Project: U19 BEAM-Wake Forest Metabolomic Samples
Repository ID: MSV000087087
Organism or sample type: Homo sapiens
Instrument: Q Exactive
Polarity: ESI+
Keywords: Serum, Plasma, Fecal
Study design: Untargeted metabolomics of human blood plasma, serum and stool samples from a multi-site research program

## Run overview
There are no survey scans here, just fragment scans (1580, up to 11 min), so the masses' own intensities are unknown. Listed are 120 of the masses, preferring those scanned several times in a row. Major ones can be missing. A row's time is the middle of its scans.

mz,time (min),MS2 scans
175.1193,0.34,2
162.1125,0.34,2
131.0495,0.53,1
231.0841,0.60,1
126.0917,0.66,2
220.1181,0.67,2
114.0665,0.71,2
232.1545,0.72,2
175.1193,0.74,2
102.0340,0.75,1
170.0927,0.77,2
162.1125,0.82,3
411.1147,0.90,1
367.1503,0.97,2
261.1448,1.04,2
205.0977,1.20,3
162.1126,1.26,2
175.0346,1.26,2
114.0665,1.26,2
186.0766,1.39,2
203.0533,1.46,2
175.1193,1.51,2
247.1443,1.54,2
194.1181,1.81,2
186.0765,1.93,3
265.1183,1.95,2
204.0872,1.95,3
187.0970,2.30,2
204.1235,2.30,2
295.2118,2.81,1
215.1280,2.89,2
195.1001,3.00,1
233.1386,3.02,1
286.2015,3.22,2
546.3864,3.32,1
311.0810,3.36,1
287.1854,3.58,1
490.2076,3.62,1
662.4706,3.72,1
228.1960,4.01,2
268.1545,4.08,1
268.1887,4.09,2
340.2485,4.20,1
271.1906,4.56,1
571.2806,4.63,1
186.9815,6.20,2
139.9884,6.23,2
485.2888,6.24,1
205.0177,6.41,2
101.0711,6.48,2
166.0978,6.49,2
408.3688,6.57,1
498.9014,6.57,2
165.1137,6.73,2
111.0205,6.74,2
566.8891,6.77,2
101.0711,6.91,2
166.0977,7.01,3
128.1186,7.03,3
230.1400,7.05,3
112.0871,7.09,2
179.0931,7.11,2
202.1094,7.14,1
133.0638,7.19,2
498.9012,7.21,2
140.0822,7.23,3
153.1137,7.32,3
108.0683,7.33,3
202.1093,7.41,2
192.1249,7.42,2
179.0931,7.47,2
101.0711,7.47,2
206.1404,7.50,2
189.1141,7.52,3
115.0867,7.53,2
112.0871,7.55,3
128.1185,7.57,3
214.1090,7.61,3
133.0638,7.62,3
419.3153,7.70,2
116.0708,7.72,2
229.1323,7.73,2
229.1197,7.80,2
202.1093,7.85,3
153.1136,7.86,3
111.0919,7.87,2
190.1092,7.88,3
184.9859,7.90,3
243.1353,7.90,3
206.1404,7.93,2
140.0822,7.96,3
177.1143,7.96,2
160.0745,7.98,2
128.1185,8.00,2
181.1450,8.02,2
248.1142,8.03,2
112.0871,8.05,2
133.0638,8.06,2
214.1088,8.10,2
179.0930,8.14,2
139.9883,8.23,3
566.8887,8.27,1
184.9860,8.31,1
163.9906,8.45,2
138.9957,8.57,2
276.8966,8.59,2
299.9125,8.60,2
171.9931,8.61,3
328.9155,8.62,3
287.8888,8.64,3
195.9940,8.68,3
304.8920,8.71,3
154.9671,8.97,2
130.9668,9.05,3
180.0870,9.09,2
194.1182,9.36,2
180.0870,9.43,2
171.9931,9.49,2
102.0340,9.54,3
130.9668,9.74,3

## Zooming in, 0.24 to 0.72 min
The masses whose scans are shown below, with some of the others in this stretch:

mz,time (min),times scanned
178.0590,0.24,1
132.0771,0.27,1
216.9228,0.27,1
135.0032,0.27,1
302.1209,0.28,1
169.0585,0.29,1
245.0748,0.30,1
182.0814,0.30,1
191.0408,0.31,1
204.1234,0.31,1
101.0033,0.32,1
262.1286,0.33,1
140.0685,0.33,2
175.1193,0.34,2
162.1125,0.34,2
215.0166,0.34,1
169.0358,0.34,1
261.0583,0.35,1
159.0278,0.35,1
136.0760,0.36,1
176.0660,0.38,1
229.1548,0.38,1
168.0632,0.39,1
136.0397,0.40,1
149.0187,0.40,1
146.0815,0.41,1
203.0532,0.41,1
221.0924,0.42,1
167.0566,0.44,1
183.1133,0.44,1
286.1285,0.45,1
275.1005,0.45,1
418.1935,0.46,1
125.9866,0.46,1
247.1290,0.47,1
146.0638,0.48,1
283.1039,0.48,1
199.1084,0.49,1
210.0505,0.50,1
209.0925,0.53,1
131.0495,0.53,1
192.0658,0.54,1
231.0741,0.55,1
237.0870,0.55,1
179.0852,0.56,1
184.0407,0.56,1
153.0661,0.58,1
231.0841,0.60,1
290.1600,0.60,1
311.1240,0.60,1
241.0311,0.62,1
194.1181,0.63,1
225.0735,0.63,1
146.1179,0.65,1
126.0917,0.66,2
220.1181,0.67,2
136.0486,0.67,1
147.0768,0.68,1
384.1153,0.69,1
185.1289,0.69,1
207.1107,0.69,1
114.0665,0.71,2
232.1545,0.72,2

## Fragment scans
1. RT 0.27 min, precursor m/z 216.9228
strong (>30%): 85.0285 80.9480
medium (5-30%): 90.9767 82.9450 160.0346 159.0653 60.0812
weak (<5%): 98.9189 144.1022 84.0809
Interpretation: Likely salt cluster ion: C2H2O4ClNa4+. (p = 0.97)

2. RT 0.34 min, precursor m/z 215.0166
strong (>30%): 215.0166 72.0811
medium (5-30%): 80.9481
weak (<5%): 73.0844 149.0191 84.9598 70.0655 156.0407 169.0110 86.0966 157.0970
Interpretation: Ion formula probably C6H8NaO7+. A better scan would help confirm this.

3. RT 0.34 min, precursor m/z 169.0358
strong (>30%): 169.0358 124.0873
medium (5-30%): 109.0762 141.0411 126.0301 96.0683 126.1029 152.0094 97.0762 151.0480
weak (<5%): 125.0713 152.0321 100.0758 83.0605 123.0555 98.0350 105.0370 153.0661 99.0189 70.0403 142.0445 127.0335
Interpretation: The ion is C5H5N4O3+.

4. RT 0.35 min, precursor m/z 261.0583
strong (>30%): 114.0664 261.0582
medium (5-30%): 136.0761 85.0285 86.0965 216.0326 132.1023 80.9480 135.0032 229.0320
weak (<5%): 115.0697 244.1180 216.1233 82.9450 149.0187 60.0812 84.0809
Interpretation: By mass alone: 114.0664 C4H8N3O+, 85.0285 C4H5O2+. Formula: undetermined. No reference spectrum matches.

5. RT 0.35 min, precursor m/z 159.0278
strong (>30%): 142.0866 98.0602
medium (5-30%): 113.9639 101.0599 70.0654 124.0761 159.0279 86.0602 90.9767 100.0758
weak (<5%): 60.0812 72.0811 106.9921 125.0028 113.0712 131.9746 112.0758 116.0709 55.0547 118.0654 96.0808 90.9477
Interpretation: Ion formula probably C5H4N4NaO+. Another ion of the same compound would help confirm this. Some main peaks are unassigned, so the spectrum may be mixed.

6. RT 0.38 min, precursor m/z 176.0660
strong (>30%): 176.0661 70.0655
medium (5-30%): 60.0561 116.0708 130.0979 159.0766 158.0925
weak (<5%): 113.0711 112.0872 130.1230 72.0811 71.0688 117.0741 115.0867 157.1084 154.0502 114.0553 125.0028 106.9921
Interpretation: By mass alone: 113.0711 C5H9N2O+. Formula: undetermined. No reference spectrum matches.

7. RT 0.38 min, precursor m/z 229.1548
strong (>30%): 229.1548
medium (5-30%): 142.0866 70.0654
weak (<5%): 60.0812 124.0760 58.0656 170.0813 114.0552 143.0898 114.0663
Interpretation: [M]+ of C11H21N2O3, probably Tmap, CC(C(=O)N1CCCC1C(=O)[O-])[N+](C)(C)C. (p = 0.71). Class: Carboxylic acids and derivatives.
Chance of each structure for C11H20N2O3 [M]+:
  0.71 Tmap, CC(C(=O)N1CCCC1C(=O)[O-])[N+](C)(C)C
  0.29 something else
Assigned peaks:
  229.1548 C11H21N2O3+ precursor
  170.0813 C8H12NO3+ (C3H9N lost)
  142.0866 C7H12NO2+ (C4H9NO lost)
  124.0760 C7H10NO+
  114.0552 C5H8NO2+
  70.0654 C4H8N+ pyrrolinium (proline/pyrrolidine immonium)
  60.0812 C3H10N+ protonated trimethylamine
  58.0656 C3H8N+

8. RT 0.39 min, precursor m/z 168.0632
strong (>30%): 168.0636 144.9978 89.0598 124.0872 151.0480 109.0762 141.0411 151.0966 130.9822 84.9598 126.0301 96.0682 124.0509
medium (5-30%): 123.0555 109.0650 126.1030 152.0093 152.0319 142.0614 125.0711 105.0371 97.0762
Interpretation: The ion is C6H11NNaO3+. Another ion of the same compound would help confirm this. Some main peaks are unassigned, so the spectrum may be mixed.

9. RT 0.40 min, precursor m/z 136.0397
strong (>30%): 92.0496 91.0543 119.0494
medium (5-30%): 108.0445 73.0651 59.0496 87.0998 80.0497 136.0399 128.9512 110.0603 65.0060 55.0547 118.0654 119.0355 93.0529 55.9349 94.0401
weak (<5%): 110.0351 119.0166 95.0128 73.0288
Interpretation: Ion formula probably C7H6NO2+.

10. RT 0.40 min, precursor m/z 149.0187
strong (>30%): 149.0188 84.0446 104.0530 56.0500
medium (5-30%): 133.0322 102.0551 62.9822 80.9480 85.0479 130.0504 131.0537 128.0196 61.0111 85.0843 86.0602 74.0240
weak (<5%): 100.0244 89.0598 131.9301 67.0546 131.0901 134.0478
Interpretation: By mass alone: 74.0240 C2H4NO2+. Formula: undetermined. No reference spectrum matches.

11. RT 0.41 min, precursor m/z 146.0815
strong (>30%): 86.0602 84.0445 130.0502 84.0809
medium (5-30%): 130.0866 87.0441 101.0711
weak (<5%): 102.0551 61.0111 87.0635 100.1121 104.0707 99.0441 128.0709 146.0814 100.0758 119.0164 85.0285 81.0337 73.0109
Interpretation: [M+H]+ of C6H11NO3, probably 4-acetamidobutanoate, CC(=O)NCCCC(=O)O. (p = 0.82). Class: Carboxylic acids and derivatives.
Chance of each structure for C6H11NO3 [M+H]+:
  0.82 4-acetamidobutanoate, CC(=O)NCCCC(=O)O
  0.18 something else
Assigned peaks:
  146.0814 C6H12NO3+ precursor
  130.0502 C5H8NO3+ (CH4 lost)
  102.0551 C4H8NO2+ (C2H4O lost)
  87.0441 C4H7O2+ from *CCCC(=O)O
  86.0602 C4H8NO+ from *CCNC(C)=O
  84.0809 C5H10N+ (CH2O3 lost)
  84.0445 C4H6NO+ (C2H6O2 lost)

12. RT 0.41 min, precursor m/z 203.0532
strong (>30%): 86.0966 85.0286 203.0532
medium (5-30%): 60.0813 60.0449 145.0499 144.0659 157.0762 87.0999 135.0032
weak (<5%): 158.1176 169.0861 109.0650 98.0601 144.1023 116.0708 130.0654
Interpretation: By mass alone: 157.0762 C10H9N2+, 85.0286 C4H5O2+, 60.0449 C2H6NO+. Commonly read as 85.0286 (the acylcarnitine marker), though other structures fit. Formula: undetermined. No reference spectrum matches.

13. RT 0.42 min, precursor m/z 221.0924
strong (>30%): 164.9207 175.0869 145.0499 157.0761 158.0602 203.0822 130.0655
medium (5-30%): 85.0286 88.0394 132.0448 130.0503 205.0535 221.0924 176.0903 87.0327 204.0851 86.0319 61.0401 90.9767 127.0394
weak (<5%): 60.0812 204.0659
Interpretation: Likely formula C11H12N2O3 ([M+H]+, ion C11H13N2O3+). (p = 0.96).
Chance of each structure for C11H12N2O3 [M+H]+:
  0.33 Oxindolylalanine, NC(CC1C(=O)Nc2ccccc21)C(=O)O
  0.12 O=C(O)C1CC2(O)c3ccccc3NC2N1
  0.05 O=CC1CC2(O)c3ccccc3NC2(O)N1
  0.50 something else
Assigned peaks:
  221.0924 C11H13N2O3+ precursor
  204.0659 C11H10NO3+ (NH3 lost)
  203.0822 C11H11N2O2+ (H2O lost)
  175.0869 C10H11N2O+ (CH2O2 lost)
  158.0602 C10H8NO+ (CH5NO2 lost)
  157.0761 C10H9N2+ (CH2O2 + H2O lost)
  132.0448 C8H6NO+ (C3H7NO2 lost)
  130.0655 C9H8N+ (C2H5NO3 lost)
  130.0503 C5H8NO3+ (C6H5N lost)
  127.0394 C6H7O3+ (C5H6N2 lost)
  88.0394 C3H6NO2+
  85.0286 C4H5O2+

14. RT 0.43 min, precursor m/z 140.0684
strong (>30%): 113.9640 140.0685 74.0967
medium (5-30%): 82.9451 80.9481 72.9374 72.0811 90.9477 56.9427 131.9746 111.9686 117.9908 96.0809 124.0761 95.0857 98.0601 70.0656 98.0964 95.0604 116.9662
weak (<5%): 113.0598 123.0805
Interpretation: Likely inorganic or metal-containing ion. A better scan would help confirm this. (p = 0.78)

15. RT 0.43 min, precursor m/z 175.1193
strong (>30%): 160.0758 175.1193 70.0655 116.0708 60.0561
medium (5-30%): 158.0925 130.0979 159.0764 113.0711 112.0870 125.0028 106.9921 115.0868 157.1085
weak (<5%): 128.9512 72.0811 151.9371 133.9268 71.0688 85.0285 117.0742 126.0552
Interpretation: [M+H]+ of C6H14N4O2, probably Arginine, NC(N)=NCCCC(N)C(=O)O. (p = 0.79). Class: Carboxylic acids and derivatives.
Chance of each structure for C6H14N4O2 [M+H]+:
  0.79 Arginine, NC(N)=NCCCC(N)C(=O)O
  0.21 something else
Assigned peaks:
  175.1193 C6H15N4O2+ precursor
  158.0925 C6H12N3O2+ (NH3 lost)
  157.1085 C6H13N4O+ (H2O lost)
  130.0979 C5H12N3O+ (CH3NO lost)
  116.0708 C5H10NO2+ from *CCCC(N)C(=O)O
  115.0868 C5H11N2O+ (CH4N2O lost)
  113.0711 C5H9N2O+ (CH6N2O lost)
  112.0870 C5H10N3+ (CH5NO2 lost)
  85.0285 C4H5O2+ (C2H10N4 lost)
  72.0811 C4H10N+
  70.0655 C4H8N+

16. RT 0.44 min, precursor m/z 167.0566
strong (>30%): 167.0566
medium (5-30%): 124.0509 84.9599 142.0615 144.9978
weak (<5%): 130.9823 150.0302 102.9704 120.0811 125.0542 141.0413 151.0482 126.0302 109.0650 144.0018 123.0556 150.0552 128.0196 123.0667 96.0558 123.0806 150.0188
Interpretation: Likely formula C6H6N4O2 ([M+H]+, ion C6H7N4O2+).

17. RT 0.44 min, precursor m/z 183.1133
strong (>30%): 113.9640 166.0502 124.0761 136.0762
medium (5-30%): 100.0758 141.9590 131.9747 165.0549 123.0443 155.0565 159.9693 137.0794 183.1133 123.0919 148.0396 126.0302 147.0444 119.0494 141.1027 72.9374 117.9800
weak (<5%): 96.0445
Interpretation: The ion is C9H15N2O2+. A better scan would help confirm this. Some main peaks are unassigned, so the spectrum may be mixed.

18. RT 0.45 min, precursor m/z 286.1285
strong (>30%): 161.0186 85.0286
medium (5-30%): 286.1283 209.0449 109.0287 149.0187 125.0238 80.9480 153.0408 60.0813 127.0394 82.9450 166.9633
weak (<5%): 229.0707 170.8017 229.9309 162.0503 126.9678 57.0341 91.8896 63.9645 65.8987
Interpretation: The ion is C13H20NO6+. A better scan would help confirm this. Some main peaks are unassigned, so the spectrum may be mixed.

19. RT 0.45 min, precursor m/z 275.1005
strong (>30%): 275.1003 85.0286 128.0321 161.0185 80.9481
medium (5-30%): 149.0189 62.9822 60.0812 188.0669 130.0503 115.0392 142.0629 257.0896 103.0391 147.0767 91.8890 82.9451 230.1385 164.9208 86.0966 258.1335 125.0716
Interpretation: Likely formula C12H16N2O4 ([M+Na]+, ion C12H16N2NaO4+). (p = 0.97). Class: Carboxylic acids and derivatives.
Chance of each structure for C12H16N2O4 [M+Na]+:
  0.05 H-Phe-Ser-OH, NC(Cc1ccccc1)C(=O)NC(CO)C(=O)O
  0.05 Ser-phe, NC(CO)C(=O)NC(Cc1ccccc1)C(=O)O
  0.90 something else
Assigned peaks:
  275.1003 C12H16N2NaO4+ precursor
  257.0896 C12H14N2NaO3+ (H2O lost)
  147.0767 C5H11N2O3+
  142.0629 C8H9NNa+
  130.0503 C5H8NO3+
  128.0321 C3H7NNaO3+
  125.0716 C6H9N2O+
  115.0392 C5H7O3+
  103.0391 C4H7O3+
  86.0966 C5H12N+
  85.0286 C4H5O2+
  60.0812 C3H10N+

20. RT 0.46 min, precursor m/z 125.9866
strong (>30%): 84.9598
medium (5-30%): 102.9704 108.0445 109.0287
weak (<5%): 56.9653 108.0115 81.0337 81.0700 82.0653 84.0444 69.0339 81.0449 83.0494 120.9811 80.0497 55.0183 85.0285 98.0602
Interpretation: Likely calcium adduct ion: CaC3H4NO2+. (p = 0.65)

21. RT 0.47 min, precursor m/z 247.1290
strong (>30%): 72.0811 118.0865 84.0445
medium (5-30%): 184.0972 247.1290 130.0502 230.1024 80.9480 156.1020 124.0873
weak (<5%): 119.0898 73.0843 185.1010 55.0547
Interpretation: [M+H]+ of C10H18N2O5, probably gamma-glutamylvaline, CC(C)C(NC(=O)CCC(N)C(=O)O)C(=O)O. (p = 0.70). Class: Carboxylic acids and derivatives.
Chance of each structure for C10H18N2O5 [M+H]+:
  0.70 gamma-glutamylvaline, CC(C)C(NC(=O)CCC(N)C(=O)O)C(=O)O
  0.04 2-amino-5-[[(1S)-1-carboxybutyl]amino]-5-oxopentanoic acid, CCCC(NC(=O)CCC(N)C(=O)O)C(=O)O
  0.26 something else
Assigned peaks:
  247.1290 C10H19N2O5+ precursor
  230.1024 C10H16NO5+ (NH3 lost)
  184.0972 C9H14NO3+ (CH5NO2 lost)
  156.1020 C8H14NO2+ (C2H5NO3 lost)
  130.0502 C5H8NO3+ from *C(=O)CCC(N)C(=O)O
  118.0865 C5H12NO2+ from *NC(C(=O)O)C(C)C
  84.0445 C4H6NO+
  72.0811 C4H10N+ valine immonium

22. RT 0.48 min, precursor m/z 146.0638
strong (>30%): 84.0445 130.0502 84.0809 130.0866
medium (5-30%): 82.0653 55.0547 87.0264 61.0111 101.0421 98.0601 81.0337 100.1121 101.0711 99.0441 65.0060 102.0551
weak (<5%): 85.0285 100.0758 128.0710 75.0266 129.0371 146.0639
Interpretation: Ion formula probably C6H12NOS+. (p = 0.70).
Chance of each structure for C6H11NOS [M+H]+:
  0.13 5-methylsulfinylpentyl nitrile, C[S+]([O-])CCCCC#N
  0.87 something else
Assigned peaks:
  146.0639 C6H12NOS+ precursor
  129.0371 C6H9OS+ (NH3 lost)
  101.0421 C5H9S+ (CH3NO lost)
  100.0758 C5H10NO+ (CH2S lost)
  98.0601 C5H8NO+ (CH4S lost)
  87.0264 C4H7S+ (C2H5NO lost)
  84.0809 C5H10N+ (CH2OS lost)
  84.0445 C4H6NO+ (C2H6S lost)
  82.0653 C5H8N+ (CH4OS lost)
  81.0337 C5H5O+
  75.0266 C3H7S+ (C3H5NO lost)
  65.0060 CH5OS+ (C5H7N lost)
  61.0111 C2H5S+ (C4H7NO lost)
  55.0547 C4H7+ (C2H5NOS lost)

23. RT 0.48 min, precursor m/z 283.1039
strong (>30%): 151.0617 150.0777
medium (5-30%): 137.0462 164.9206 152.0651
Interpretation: Likely formula C11H14N4O5 ([M+H]+, ion C11H15N4O5+). (p = 0.98).
Chance of each structure for C11H14N4O5 [M+H]+:
  0.06 1-Methylinosine, Cn1cnc2c(ncn2C2OC(CO)C(O)C2O)c1=O
  0.05 6-O-methylinosine, COc1ncnc2c1ncn2C1OC(CO)C(O)C1O
  0.89 something else
Assigned peaks:
  151.0617 C6H7N4O+
  137.0462 C5H5N4O+

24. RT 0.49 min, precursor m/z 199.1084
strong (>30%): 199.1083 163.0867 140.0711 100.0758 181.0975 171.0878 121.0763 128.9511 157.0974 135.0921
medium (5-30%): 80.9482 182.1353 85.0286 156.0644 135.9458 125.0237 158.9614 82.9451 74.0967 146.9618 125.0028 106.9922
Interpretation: Likely formula C9H14N2O3 ([M+H]+, ion C9H15N2O3+). A better scan would help confirm this. (p = 0.83).
Chance of each structure for C9H14N2O3 [M+H]+:
  0.20 2-Methyl-3-(2',3',4'-trihydroxybutyl)pyrazine, Cc1nccnc1CC(O)C(O)CO
  0.14 4-(6-methylpyrazin-2-yl)butane-1,2,3-triol, Cc1cncc(CC(O)C(O)CO)n1
  0.66 something else
Assigned peaks:
  199.1083 C9H15N2O3+ precursor
  181.0975 C9H13N2O2+ (H2O lost)
  163.0867 C9H11N2O+ (2 H2O lost)
  157.0974 C7H13N2O2+ (C2H2O lost)
  140.0711 C7H10NO2+ (C2H5NO lost)
  135.0921 C8H11N2+ (CH2O2 + H2O lost)
  125.0237 C6H5O3+ (C3H10N2 lost)
  121.0763 C7H9N2+ (C2H6O3 lost)
  100.0758 C5H10NO+ (C4H5NO2 lost)
  85.0286 C4H5O2+
  74.0967 C4H12N+

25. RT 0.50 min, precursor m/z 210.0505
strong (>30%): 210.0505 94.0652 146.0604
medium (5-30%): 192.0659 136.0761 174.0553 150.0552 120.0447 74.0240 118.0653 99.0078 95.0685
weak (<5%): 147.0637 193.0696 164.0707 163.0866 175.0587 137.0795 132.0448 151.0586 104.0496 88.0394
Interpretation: By mass alone: 99.0078 C4H3O3+, 74.0240 C2H4NO2+. Formula: undetermined. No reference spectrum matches.

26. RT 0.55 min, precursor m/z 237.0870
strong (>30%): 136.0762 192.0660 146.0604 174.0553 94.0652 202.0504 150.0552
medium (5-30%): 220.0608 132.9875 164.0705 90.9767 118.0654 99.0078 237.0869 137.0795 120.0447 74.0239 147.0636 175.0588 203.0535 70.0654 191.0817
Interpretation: [M+H]+ of Formylkynurenine (C11H12N2O4); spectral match. NC(CC(=O)c1ccccc1NC=O)C(=O)O. (Organic oxygen compounds / Organooxygen compounds).
Assigned peaks:
  237.0869 C11H13N2O4+ precursor
  220.0608 C11H10NO4+ (NH3 lost)
  202.0504 C11H8NO3+ (H2O + NH3 lost)
  192.0660 C10H10NO3+ (CH3NO lost)
  191.0817 C10H11N2O2+ (CH2O2 lost)
  174.0553 C10H8NO2+ (CH5NO2 lost)
  164.0705 C9H10NO2+ from *CC(=O)c1ccccc1NC=O
  150.0552 C8H8NO2+ from *C(=O)c1ccccc1NC=O
  146.0604 C9H8NO+ (C2H5NO3 lost)
  136.0762 C8H10NO+
  120.0447 C7H6NO+ from *c1ccccc1NC=O
  118.0654 C8H8N+
  99.0078 C4H3O3+
  94.0652 C6H8N+
  74.0239 C2H4NO2+
  70.0654 C4H8N+

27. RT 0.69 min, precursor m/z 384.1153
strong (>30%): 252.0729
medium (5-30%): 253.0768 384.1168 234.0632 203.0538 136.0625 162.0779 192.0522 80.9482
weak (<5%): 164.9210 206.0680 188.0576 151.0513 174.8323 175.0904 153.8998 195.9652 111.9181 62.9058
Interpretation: Putatively S-N6-succinyladenosine (C14H17N5O8, [M+H]+): O=C(O)CC(Nc1ncnc2c1ncn2C1OC(CO)C(O)C1O)C(=O)O Stereochemistry is not determined. Class: Nucleosides, nucleotides, and analogues > Purine nucleosides.
Assigned peaks:
  384.1168 C14H18N5O8+ precursor
  252.0729 C9H10N5O4+ from *n1cnc2c(NC(CC(=O)O)C(=O)O)ncnc21
  234.0632 C9H8N5O3+
  206.0680 C8H8N5O2+
  192.0522 C7H6N5O2+
  188.0576 C8H6N5O+
  162.0779 C7H8N5+
  136.0625 C5H6N5+ protonated adenine

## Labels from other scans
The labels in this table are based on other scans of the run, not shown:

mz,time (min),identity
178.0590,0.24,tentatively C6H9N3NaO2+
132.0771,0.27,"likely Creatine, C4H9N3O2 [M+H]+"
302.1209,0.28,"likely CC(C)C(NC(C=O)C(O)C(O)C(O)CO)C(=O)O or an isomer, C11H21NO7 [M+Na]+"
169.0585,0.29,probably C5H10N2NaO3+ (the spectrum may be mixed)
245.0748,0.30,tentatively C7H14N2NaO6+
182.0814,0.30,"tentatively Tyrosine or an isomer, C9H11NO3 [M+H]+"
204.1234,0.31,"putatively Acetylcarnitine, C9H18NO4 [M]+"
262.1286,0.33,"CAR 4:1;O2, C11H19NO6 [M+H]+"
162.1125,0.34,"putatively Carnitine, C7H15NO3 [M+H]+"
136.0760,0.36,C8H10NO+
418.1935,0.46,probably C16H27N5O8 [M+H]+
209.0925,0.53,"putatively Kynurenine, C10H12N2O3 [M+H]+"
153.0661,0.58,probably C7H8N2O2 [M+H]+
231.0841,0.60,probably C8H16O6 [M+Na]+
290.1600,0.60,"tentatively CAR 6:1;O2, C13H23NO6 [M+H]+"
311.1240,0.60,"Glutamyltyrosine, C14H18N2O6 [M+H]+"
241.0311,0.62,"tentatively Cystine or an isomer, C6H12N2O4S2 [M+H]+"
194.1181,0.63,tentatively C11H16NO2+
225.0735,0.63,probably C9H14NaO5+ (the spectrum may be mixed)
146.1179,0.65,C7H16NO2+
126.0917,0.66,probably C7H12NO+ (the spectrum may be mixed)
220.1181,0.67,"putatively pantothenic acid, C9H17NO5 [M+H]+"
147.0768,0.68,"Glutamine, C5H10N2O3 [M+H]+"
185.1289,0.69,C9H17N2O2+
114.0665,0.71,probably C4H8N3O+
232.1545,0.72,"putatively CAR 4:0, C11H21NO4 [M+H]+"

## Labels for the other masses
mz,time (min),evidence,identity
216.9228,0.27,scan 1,probably a salt cluster ion
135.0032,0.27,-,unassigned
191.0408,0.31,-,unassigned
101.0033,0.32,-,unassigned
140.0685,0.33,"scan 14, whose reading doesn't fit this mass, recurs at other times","unassigned (perhaps background, or a peak's tail)"
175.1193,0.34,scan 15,"likely Arginine, C6H14N4O2 [M+H]+"
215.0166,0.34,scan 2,tentatively C6H8NaO7+
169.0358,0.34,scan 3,probably C5H5N4O3+
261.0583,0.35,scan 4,unassigned
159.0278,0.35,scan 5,tentatively C5H4N4NaO+ (the spectrum may be mixed)
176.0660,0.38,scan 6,unassigned
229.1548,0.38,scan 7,"likely Tmap, C11H21N2O3 [M]+"
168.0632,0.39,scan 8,probably C6H11NNaO3+ (the spectrum may be mixed)
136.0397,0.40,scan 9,tentatively C7H6NO2+
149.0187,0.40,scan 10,unassigned
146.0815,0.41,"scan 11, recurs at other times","likely 4-acetamidobutanoate, C6H11NO3 [M+H]+ (perhaps background, or a peak's tail)"
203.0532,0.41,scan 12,unassigned
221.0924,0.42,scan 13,probably C11H12N2O3 [M+H]+
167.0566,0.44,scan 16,probably C6H6N4O2 [M+H]+
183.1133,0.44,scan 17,probably C9H15N2O2+ (the spectrum may be mixed)
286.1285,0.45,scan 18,probably C13H20NO6+ (the spectrum may be mixed)
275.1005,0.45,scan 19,probably C12H16N2O4 [M+Na]+
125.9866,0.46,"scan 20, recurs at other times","probably a calcium adduct ion (perhaps background, or a peak's tail)"
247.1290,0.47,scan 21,"likely gamma-glutamylvaline, C10H18N2O5 [M+H]+"
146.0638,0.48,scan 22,tentatively C6H12NOS+
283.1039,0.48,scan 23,probably C11H14N4O5 [M+H]+
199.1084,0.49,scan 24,probably C9H14N2O3 [M+H]+
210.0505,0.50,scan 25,unassigned
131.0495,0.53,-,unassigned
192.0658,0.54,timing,probably [M+H-NH3]+ of the molecule that gives 209.0925 (putatively Kynurenine)
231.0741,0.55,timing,probably [M+Na]+ of the molecule that gives 209.0925 (putatively Kynurenine)
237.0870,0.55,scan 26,"putatively Formylkynurenine, C11H12N2O4 [M+H]+"
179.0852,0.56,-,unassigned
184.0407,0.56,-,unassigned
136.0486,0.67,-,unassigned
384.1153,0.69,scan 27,"putatively S-N6-succinyladenosine, C14H17N5O8 [M+H]+"
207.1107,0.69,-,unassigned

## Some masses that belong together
- At 0.53 min, 3 masses probably come from one molecule, putatively Kynurenine (C10H12N2O3): 209.0925 [M+H]+, 231.0741 [M+Na]+ and 192.0658 [M+H-NH3]+.